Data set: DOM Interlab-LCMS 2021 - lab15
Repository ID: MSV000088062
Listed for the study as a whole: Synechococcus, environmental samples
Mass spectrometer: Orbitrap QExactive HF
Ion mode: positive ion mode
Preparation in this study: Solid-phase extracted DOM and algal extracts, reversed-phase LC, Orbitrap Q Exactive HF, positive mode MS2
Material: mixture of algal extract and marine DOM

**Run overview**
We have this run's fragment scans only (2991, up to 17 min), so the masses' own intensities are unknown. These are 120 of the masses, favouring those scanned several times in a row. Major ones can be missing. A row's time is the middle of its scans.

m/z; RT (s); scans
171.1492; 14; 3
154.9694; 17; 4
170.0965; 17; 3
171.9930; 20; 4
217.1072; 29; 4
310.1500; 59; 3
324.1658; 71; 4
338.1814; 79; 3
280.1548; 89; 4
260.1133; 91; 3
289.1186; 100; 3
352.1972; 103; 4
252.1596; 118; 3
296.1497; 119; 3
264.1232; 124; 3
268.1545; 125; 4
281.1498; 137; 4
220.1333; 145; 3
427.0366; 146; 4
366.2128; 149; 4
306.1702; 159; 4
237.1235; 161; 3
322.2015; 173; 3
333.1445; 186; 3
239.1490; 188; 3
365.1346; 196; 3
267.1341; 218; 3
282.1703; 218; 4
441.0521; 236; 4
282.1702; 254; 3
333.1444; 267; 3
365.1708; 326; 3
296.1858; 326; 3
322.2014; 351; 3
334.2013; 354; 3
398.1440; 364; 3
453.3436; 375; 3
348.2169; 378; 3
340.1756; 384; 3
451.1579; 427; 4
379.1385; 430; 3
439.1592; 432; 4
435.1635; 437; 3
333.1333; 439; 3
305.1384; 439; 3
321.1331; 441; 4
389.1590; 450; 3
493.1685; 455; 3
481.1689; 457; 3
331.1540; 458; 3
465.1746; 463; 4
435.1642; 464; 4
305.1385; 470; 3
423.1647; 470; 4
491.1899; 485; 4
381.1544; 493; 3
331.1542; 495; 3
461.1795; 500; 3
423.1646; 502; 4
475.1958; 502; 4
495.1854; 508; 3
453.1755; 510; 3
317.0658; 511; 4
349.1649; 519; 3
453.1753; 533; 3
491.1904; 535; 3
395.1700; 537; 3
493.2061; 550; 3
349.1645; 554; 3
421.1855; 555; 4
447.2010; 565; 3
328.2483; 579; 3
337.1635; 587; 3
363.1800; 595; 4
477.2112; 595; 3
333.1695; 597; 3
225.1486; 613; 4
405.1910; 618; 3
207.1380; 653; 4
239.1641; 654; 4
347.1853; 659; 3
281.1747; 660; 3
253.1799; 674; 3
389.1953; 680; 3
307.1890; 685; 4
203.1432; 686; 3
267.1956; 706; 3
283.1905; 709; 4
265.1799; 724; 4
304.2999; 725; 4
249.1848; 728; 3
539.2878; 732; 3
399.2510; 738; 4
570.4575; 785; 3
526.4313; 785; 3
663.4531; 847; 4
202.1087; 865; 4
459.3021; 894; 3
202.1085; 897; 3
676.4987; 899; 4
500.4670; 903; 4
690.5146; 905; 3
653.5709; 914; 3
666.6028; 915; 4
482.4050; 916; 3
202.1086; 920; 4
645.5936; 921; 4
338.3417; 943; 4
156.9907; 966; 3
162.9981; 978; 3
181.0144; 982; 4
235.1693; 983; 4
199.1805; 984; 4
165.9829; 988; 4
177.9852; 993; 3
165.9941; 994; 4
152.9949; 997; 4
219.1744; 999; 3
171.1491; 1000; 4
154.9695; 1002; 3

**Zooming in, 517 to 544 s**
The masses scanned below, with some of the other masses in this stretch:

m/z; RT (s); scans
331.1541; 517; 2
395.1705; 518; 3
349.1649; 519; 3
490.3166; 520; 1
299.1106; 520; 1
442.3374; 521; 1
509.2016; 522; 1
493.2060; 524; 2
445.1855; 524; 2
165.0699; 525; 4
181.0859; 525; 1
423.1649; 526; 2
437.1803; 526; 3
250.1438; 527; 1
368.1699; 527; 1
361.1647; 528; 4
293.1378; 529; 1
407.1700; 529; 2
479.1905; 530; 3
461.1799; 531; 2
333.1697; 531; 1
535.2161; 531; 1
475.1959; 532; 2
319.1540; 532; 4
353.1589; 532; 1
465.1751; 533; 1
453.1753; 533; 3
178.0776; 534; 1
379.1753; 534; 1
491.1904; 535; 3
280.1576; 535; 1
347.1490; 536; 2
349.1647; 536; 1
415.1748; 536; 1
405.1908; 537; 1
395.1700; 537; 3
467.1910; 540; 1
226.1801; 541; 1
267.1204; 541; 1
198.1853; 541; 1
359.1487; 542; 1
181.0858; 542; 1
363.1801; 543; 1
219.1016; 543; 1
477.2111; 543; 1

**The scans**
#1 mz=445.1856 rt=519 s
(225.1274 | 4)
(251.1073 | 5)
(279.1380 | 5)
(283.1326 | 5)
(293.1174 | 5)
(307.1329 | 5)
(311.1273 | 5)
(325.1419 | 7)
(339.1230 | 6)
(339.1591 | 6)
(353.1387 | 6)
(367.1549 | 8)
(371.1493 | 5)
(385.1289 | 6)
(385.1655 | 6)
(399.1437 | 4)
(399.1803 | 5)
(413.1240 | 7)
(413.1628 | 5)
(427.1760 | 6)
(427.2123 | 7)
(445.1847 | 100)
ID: Ion formula C24H29O8+; adduct and structure open. Confidence 0.98.
Peak formulas, by exact mass: 445.1847 C24H29O8+ precursor; 427.1760 C24H27O7+ loss of H2O; 399.1803 C23H27O6+ loss of CH2O2; 399.1437 C22H23O7+ loss of C2H6O; 385.1655 C22H25O6+ loss of C2H4O2; 385.1289 C21H21O7+ loss of C3H8O; 371.1493 C21H23O6+ loss of C3H6O2; 367.1549 C22H23O5+ loss of C2H6O3; 353.1387 C21H21O5+ loss of C3H8O3; 339.1591 C21H23O4+; 339.1230 C20H19O5+; 307.1329 C20H19O3+; 293.1174 C19H17O3+; 279.1380 C19H19O2+; 251.1073 C17H15O2+; 225.1274 C16H17O+

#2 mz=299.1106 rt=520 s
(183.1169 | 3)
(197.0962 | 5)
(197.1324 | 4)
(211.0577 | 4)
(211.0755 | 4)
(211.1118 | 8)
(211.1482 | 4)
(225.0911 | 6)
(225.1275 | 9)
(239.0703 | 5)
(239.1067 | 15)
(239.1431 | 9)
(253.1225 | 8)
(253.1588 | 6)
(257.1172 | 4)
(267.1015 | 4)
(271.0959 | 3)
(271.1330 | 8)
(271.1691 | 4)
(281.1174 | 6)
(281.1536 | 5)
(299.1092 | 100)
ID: Reads as calcium adduct ion (CaC12H23N2O2S+). Confidence 0.58.

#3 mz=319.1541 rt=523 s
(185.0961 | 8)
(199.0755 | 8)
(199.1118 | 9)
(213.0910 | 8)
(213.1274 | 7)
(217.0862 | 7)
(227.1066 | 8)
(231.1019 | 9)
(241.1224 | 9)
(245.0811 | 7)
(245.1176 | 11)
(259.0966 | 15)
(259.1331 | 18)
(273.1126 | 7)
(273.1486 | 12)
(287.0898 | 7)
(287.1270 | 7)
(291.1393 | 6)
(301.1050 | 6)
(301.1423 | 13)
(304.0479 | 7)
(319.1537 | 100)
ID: Ion formula C18H23O5+; adduct and structure open. Confidence 0.99.
Peak formulas, by exact mass: 319.1537 C18H23O5+ precursor; 273.1486 C17H21O3+ loss of CH2O2; 273.1126 C16H17O4+ loss of C2H6O; 259.1331 C16H19O3+ loss of C2H4O2; 259.0966 C15H15O4+ loss of C3H8O; 245.1176 C15H17O3+ loss of C3H6O2; 245.0811 C14H13O4+ loss of C4H10O; 241.1224 C16H17O2+ loss of C2H6O3; 231.1019 C14H15O3+ loss of C4H8O2; 227.1066 C15H15O2+ loss of C3H8O3; 217.0862 C13H13O3+; 213.1274 C15H17O+; 213.0910 C14H13O2+; 199.1118 C14H15O+; 199.0755 C13H11O2+; 185.0961 C13H13O+

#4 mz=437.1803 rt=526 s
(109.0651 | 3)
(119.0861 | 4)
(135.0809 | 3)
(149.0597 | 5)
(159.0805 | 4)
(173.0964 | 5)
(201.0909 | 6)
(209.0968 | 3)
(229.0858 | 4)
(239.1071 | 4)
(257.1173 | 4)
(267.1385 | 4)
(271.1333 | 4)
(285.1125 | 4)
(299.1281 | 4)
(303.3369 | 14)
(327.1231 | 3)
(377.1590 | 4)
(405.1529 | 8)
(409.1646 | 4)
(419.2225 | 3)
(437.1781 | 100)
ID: Losses from the precursor: C6H12O6 to 257.1173. By mass alone: 135.0809 C9H11O+, 119.0861 C9H11+, 109.0651 C7H9O+. No formula scored well. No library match.

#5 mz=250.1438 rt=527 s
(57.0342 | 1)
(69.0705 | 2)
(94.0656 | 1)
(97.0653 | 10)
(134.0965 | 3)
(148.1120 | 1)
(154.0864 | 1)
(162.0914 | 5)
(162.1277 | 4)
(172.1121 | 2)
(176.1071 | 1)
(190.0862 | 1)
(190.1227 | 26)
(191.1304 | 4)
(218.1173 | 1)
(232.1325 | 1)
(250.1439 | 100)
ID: Ion formula C14H20NO3+; adduct and structure open. Confidence 1.00.
Peak formulas, by exact mass: 250.1439 C14H20NO3+ precursor; 191.1304 C12H17NO+•; 190.1227 C12H16NO+ loss of C2H4O2; 172.1121 C12H14N+ loss of C2H6O3; 162.1277 C11H16N+ loss of C3H4O3; 162.0914 C10H12NO+ loss of C4H8O2; 134.0965 C9H12N+; 97.0653 C6H9O+; 69.0705 C5H9+

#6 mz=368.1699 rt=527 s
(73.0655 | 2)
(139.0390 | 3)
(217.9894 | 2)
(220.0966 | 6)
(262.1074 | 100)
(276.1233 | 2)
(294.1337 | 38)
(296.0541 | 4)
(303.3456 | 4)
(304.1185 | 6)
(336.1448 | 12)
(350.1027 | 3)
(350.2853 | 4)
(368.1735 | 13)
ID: Ion formula C18H26NO7+; adduct and structure open. Confidence 1.00.
Peak formulas, by exact mass: 368.1735 C18H26NO7+ precursor; 336.1448 C17H22NO6+ loss of CH4O; 304.1185 C16H18NO5+; 294.1337 C15H20NO5+ loss of C3H6O2; 262.1074 C14H16NO4+; 220.0966 C12H14NO3+

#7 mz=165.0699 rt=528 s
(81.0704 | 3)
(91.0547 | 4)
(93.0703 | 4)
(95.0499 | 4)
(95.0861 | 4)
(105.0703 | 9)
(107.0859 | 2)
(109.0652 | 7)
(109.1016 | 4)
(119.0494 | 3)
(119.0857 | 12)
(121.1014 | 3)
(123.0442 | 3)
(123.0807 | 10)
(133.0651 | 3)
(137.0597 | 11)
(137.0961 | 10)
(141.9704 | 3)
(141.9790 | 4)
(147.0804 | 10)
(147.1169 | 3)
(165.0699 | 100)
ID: By mass alone: 91.0547 C7H7+. Commonly read as 91.0547 (benzyl or tropylium), though other structures fit. No formula scored well. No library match.

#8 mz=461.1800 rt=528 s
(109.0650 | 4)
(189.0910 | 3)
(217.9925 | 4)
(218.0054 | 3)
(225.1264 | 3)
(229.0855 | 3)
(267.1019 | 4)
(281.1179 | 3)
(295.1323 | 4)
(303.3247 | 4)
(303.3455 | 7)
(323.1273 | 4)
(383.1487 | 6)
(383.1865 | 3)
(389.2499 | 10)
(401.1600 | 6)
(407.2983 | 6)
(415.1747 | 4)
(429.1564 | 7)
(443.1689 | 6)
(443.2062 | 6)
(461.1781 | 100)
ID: Losses from the precursor: CH4O to 429.1564, CH2O2 to 415.1747, C2H4O2 to 401.1600, C6H12O6 to 281.1179. By mass alone: 109.0650 C7H9O+. No formula scored well. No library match.

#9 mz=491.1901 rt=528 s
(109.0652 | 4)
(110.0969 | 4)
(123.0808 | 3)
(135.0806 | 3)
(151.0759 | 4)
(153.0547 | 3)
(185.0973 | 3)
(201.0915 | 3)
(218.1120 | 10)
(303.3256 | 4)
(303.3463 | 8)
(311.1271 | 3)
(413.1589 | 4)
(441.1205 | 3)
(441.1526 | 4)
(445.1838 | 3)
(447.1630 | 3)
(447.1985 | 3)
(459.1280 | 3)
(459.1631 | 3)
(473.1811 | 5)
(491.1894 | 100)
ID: Losses from the precursor: H2O to 473.1811, C6H12O6 to 311.1271. By mass alone: 135.0806 C9H11O+, 123.0808 C8H11O+, 110.0969 C7H12N+, 109.0652 C7H9O+. No formula scored well. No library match.

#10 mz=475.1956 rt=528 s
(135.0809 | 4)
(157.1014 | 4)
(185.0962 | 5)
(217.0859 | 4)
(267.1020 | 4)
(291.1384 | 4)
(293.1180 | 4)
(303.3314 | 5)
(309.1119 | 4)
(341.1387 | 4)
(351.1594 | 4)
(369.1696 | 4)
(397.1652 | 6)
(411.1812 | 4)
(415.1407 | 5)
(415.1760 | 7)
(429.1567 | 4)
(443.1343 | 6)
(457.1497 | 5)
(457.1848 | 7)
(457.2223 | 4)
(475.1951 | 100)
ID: Best ion formula, uncertain: C25H31O9+. Confidence 0.86.
Peak formulas, by exact mass: 475.1951 C25H31O9+ precursor; 429.1567 C23H25O8+ loss of C2H6O; 415.1760 C23H27O7+ loss of C2H4O2; 415.1407 C22H23O8+ loss of C3H8O; 411.1812 C24H27O6+ loss of CH2O2 + H2O; 397.1652 C23H25O6+ loss of C2H6O3; 369.1696 C22H25O5+; 351.1594 C22H23O4+; 341.1387 C20H21O5+; 309.1119 C19H17O4+; 293.1180 C19H17O3+; 291.1384 C20H19O2+; 267.1020 C17H15O3+; 217.0859 C13H13O3+; 185.0962 C13H13O+; 157.1014 C12H13+; 135.0809 C9H11O+

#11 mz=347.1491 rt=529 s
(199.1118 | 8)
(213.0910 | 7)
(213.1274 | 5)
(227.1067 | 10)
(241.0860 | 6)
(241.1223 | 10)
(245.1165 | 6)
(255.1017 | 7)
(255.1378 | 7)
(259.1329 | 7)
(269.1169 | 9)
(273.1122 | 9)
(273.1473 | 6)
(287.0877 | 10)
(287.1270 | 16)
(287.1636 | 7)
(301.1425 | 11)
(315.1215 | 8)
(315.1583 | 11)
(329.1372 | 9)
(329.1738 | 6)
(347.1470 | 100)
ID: No formula scored well. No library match.

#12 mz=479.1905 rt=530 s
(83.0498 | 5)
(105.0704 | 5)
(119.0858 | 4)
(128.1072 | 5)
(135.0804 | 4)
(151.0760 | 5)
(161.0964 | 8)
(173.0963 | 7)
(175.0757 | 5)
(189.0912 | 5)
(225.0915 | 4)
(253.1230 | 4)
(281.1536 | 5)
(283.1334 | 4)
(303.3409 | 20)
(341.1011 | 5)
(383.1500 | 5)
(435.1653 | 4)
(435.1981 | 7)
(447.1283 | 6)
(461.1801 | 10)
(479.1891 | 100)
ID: By mass alone: 128.1072 C7H14NO+, 119.0858 C9H11+, 105.0704 C8H9+, 83.0498 C5H7O+. No formula scored well. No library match.

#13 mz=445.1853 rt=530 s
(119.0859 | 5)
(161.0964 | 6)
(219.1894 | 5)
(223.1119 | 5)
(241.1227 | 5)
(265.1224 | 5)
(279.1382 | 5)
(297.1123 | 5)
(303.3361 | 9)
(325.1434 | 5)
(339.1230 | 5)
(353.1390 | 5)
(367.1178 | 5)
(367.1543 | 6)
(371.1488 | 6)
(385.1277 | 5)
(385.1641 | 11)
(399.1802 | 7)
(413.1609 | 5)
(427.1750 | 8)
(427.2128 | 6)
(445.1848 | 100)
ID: Ion formula C24H29O8+; adduct and structure open. Confidence 0.99.
Peak formulas, by exact mass: 445.1848 C24H29O8+ precursor; 427.1750 C24H27O7+ loss of H2O; 413.1609 C23H25O7+ loss of CH4O; 399.1802 C23H27O6+ loss of CH2O2; 371.1488 C21H23O6+ loss of C3H6O2; 367.1543 C22H23O5+ loss of C2H6O3; 367.1178 C21H19O6+; 353.1390 C21H21O5+ loss of C3H8O3; 339.1230 C20H19O5+; 325.1434 C20H21O4+; 297.1123 C18H17O4+; 279.1382 C19H19O2+; 265.1224 C18H17O2+; 241.1227 C16H17O2+; 223.1119 C16H15O+; 161.0964 C11H13O+; 119.0859 C9H11+
Structure candidates for C24H28O8 [M+H]+, most likely first: Purpurogenolide E, CC1OC2OC(=O)C3(C)CC4=C(CO)C5=C(CC(=O)C4(C)C(C1=O)C23)C(C)(C)OC(=O)C5 0.10; CC1OC2OC(=O)C3(C)CC4C5(CO5)C5=CC(=O)OC(C)(C)C5=CC(O)C4(C)C(C1=O)C23 (in silico) 0.05; other 0.85

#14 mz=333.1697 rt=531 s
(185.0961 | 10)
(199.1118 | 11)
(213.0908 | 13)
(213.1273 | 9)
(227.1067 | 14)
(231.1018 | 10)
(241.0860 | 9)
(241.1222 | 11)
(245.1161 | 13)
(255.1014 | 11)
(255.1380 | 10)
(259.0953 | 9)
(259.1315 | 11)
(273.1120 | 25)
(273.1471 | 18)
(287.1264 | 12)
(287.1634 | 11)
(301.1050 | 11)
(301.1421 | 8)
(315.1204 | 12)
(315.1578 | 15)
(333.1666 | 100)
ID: No formula scored well. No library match.

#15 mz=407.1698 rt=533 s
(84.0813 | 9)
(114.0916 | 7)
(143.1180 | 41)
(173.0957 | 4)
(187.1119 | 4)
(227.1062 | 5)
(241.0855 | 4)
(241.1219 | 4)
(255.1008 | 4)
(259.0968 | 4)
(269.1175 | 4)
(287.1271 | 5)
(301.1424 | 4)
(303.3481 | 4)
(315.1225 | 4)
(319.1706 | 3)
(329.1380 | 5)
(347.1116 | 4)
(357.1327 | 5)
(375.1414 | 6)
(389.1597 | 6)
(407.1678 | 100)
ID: Losses from the precursor: H2O to 389.1597, C6H12O6 to 227.1062. By mass alone: 114.0916 C6H12NO+, 84.0813 C5H10N+. Commonly read as 84.0813 (lysine or pipecolate immonium), though other structures fit. No formula scored well. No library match.

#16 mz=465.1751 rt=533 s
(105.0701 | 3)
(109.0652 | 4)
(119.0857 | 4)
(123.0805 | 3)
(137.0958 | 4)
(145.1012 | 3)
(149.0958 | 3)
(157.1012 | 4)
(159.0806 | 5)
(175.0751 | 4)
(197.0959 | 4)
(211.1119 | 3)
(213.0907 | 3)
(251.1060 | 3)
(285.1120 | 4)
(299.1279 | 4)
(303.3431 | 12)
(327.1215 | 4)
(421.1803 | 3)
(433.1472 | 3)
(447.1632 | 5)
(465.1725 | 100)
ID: Losses from the precursor: C6H12O6 to 285.1120. By mass alone: 157.1012 C12H13+, 145.1012 C11H13+, 119.0857 C9H11+, 109.0652 C7H9O+, 105.0701 C8H9+. No formula scored well. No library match.

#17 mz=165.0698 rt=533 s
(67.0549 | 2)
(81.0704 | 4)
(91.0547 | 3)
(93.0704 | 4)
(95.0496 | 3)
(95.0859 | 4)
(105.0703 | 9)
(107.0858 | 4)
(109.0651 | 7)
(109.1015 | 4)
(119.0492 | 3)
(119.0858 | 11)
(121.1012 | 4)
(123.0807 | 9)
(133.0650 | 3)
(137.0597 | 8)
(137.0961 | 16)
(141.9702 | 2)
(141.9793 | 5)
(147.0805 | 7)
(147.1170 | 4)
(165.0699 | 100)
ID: By mass alone: 91.0547 C7H7+. Commonly read as 91.0547 (benzyl or tropylium), though other structures fit. No formula scored well. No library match.

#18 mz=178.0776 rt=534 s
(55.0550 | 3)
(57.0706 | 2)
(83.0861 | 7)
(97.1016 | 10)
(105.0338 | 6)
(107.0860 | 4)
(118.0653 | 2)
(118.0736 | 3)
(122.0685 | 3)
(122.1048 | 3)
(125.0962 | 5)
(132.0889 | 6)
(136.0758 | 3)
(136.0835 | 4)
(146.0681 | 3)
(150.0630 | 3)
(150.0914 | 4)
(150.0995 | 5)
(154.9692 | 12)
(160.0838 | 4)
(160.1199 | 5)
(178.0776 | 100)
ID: No formula scored well. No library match.

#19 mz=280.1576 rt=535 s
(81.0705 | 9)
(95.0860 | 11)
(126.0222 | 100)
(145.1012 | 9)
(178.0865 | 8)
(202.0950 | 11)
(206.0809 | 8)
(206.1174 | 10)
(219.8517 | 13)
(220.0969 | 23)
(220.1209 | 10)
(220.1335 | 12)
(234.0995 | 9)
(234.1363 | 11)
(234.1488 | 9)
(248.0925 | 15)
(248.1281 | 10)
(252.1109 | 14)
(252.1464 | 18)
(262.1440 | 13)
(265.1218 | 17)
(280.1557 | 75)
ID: By mass alone: 145.1012 C11H13+, 95.0860 C7H11+, 81.0705 C6H9+. Tentative formulas, best first: C12H26NO4S+ 0.11. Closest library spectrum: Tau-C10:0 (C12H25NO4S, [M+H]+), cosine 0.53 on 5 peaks; too weak to name it.

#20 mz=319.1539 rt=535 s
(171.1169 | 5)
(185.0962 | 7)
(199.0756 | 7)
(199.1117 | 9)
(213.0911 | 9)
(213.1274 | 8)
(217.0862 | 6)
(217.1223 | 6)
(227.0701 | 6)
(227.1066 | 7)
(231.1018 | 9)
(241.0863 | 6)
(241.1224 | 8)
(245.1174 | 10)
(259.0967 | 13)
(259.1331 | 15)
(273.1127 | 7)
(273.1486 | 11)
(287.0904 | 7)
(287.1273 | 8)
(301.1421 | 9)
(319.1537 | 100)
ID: Ion formula C18H23O5+; adduct and structure open. Confidence 0.99.
Peak formulas, by exact mass: 319.1537 C18H23O5+ precursor; 273.1486 C17H21O3+ loss of CH2O2; 273.1127 C16H17O4+ loss of C2H6O; 259.1331 C16H19O3+ loss of C2H4O2; 259.0967 C15H15O4+ loss of C3H8O; 245.1174 C15H17O3+ loss of C3H6O2; 241.1224 C16H17O2+ loss of C2H6O3; 241.0863 C15H13O3+; 231.1018 C14H15O3+ loss of C4H8O2; 227.1066 C15H15O2+ loss of C3H8O3; 217.1223 C14H17O2+; 217.0862 C13H13O3+; 213.1274 C15H17O+; 213.0911 C14H13O2+; 199.1117 C14H15O+; 199.0756 C13H11O2+; 185.0962 C13H13O+; 171.1169 C13H15+

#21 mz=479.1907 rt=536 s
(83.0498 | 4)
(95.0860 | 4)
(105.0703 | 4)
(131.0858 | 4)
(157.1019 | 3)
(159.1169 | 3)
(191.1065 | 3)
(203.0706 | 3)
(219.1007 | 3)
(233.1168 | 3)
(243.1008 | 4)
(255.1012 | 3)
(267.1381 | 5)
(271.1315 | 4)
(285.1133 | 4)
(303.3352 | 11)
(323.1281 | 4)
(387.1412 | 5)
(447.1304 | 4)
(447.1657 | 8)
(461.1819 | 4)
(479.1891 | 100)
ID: Losses from the precursor: H2O to 461.1819, CH4O to 447.1657. By mass alone: 159.1169 C12H15+, 157.1019 C12H13+, 131.0858 C10H11+, 105.0703 C8H9+, 95.0860 C7H11+, 83.0498 C5H7O+. No formula scored well. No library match.

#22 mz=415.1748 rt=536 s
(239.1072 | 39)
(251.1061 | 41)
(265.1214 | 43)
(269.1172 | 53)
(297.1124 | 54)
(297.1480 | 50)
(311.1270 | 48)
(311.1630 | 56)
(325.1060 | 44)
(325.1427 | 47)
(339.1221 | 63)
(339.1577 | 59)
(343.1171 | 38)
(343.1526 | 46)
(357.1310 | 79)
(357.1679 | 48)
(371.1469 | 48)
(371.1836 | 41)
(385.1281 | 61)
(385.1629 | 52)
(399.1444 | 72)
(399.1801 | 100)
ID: Ion formula C23H27O7+; adduct and structure open. This ion alone may not settle the call.

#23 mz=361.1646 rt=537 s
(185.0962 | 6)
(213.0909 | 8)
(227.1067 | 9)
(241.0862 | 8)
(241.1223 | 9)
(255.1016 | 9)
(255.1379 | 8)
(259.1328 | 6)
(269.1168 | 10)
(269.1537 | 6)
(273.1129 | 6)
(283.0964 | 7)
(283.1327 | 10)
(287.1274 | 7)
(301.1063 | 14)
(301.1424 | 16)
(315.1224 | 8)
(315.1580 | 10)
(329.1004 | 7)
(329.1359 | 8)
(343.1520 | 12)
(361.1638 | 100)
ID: Ion C20H25O6+, likely [M+H]+ of C20H24O6; structure open. Confidence 0.89.
Peak formulas, by exact mass: 361.1638 C20H25O6+ precursor; 283.1327 C18H19O3+ loss of C2H6O3; 283.0964 C17H15O4+; 273.1129 C16H17O4+ loss of C4H8O2; 269.1537 C18H21O2+ loss of C2H4O4; 259.1328 C16H19O3+; 255.1379 C17H19O2+; 255.1016 C16H15O3+; 241.1223 C16H17O2+; 241.0862 C15H13O3+; 227.1067 C15H15O2+; 213.0909 C14H13O2+; 185.0962 C13H13O+

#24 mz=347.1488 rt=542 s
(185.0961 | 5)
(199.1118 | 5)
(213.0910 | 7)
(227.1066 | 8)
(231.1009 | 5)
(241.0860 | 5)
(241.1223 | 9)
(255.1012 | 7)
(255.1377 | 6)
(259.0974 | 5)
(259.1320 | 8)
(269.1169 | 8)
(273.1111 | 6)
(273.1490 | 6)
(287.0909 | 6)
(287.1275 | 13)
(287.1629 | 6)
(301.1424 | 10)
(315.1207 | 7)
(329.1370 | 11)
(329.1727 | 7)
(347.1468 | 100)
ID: Losses from the precursor: C2H2O3 to 273.1490, C6H10O5 to 185.0961. No formula scored well. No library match.

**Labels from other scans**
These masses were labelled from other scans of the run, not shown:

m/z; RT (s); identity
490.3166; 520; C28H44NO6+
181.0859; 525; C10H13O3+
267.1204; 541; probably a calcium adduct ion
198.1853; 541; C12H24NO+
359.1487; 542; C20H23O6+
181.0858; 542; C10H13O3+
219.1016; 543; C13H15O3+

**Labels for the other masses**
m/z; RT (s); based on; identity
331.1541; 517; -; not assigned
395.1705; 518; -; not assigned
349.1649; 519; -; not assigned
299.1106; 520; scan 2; probably a calcium adduct ion
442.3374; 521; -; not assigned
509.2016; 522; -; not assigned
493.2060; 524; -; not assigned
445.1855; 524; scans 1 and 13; C24H29O8+
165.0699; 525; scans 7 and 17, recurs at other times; not assigned (perhaps background, or a peak's tail)
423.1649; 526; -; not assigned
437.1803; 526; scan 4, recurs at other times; not assigned (perhaps background, or a peak's tail)
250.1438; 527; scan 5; C14H20NO3+
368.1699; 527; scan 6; C18H26NO7+
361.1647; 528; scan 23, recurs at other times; probably C20H24O6 [M+H]+ (perhaps background, or a peak's tail)
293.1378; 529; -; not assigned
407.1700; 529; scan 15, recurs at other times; not assigned (perhaps background, or a peak's tail)
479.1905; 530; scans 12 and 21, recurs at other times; not assigned (perhaps background, or a peak's tail)
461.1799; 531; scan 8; not assigned
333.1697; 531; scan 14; not assigned
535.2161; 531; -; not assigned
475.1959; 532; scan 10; tentatively C25H31O9+
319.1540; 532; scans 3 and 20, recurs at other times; C18H23O5+ (perhaps background, or a peak's tail)
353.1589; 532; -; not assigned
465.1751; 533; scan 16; not assigned
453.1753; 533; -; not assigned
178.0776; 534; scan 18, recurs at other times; not assigned (perhaps background, or a peak's tail)
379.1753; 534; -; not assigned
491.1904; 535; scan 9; not assigned
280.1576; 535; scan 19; not assigned
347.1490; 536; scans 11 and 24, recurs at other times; not assigned (perhaps background, or a peak's tail)
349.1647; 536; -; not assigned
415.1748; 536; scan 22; probably C23H27O7+
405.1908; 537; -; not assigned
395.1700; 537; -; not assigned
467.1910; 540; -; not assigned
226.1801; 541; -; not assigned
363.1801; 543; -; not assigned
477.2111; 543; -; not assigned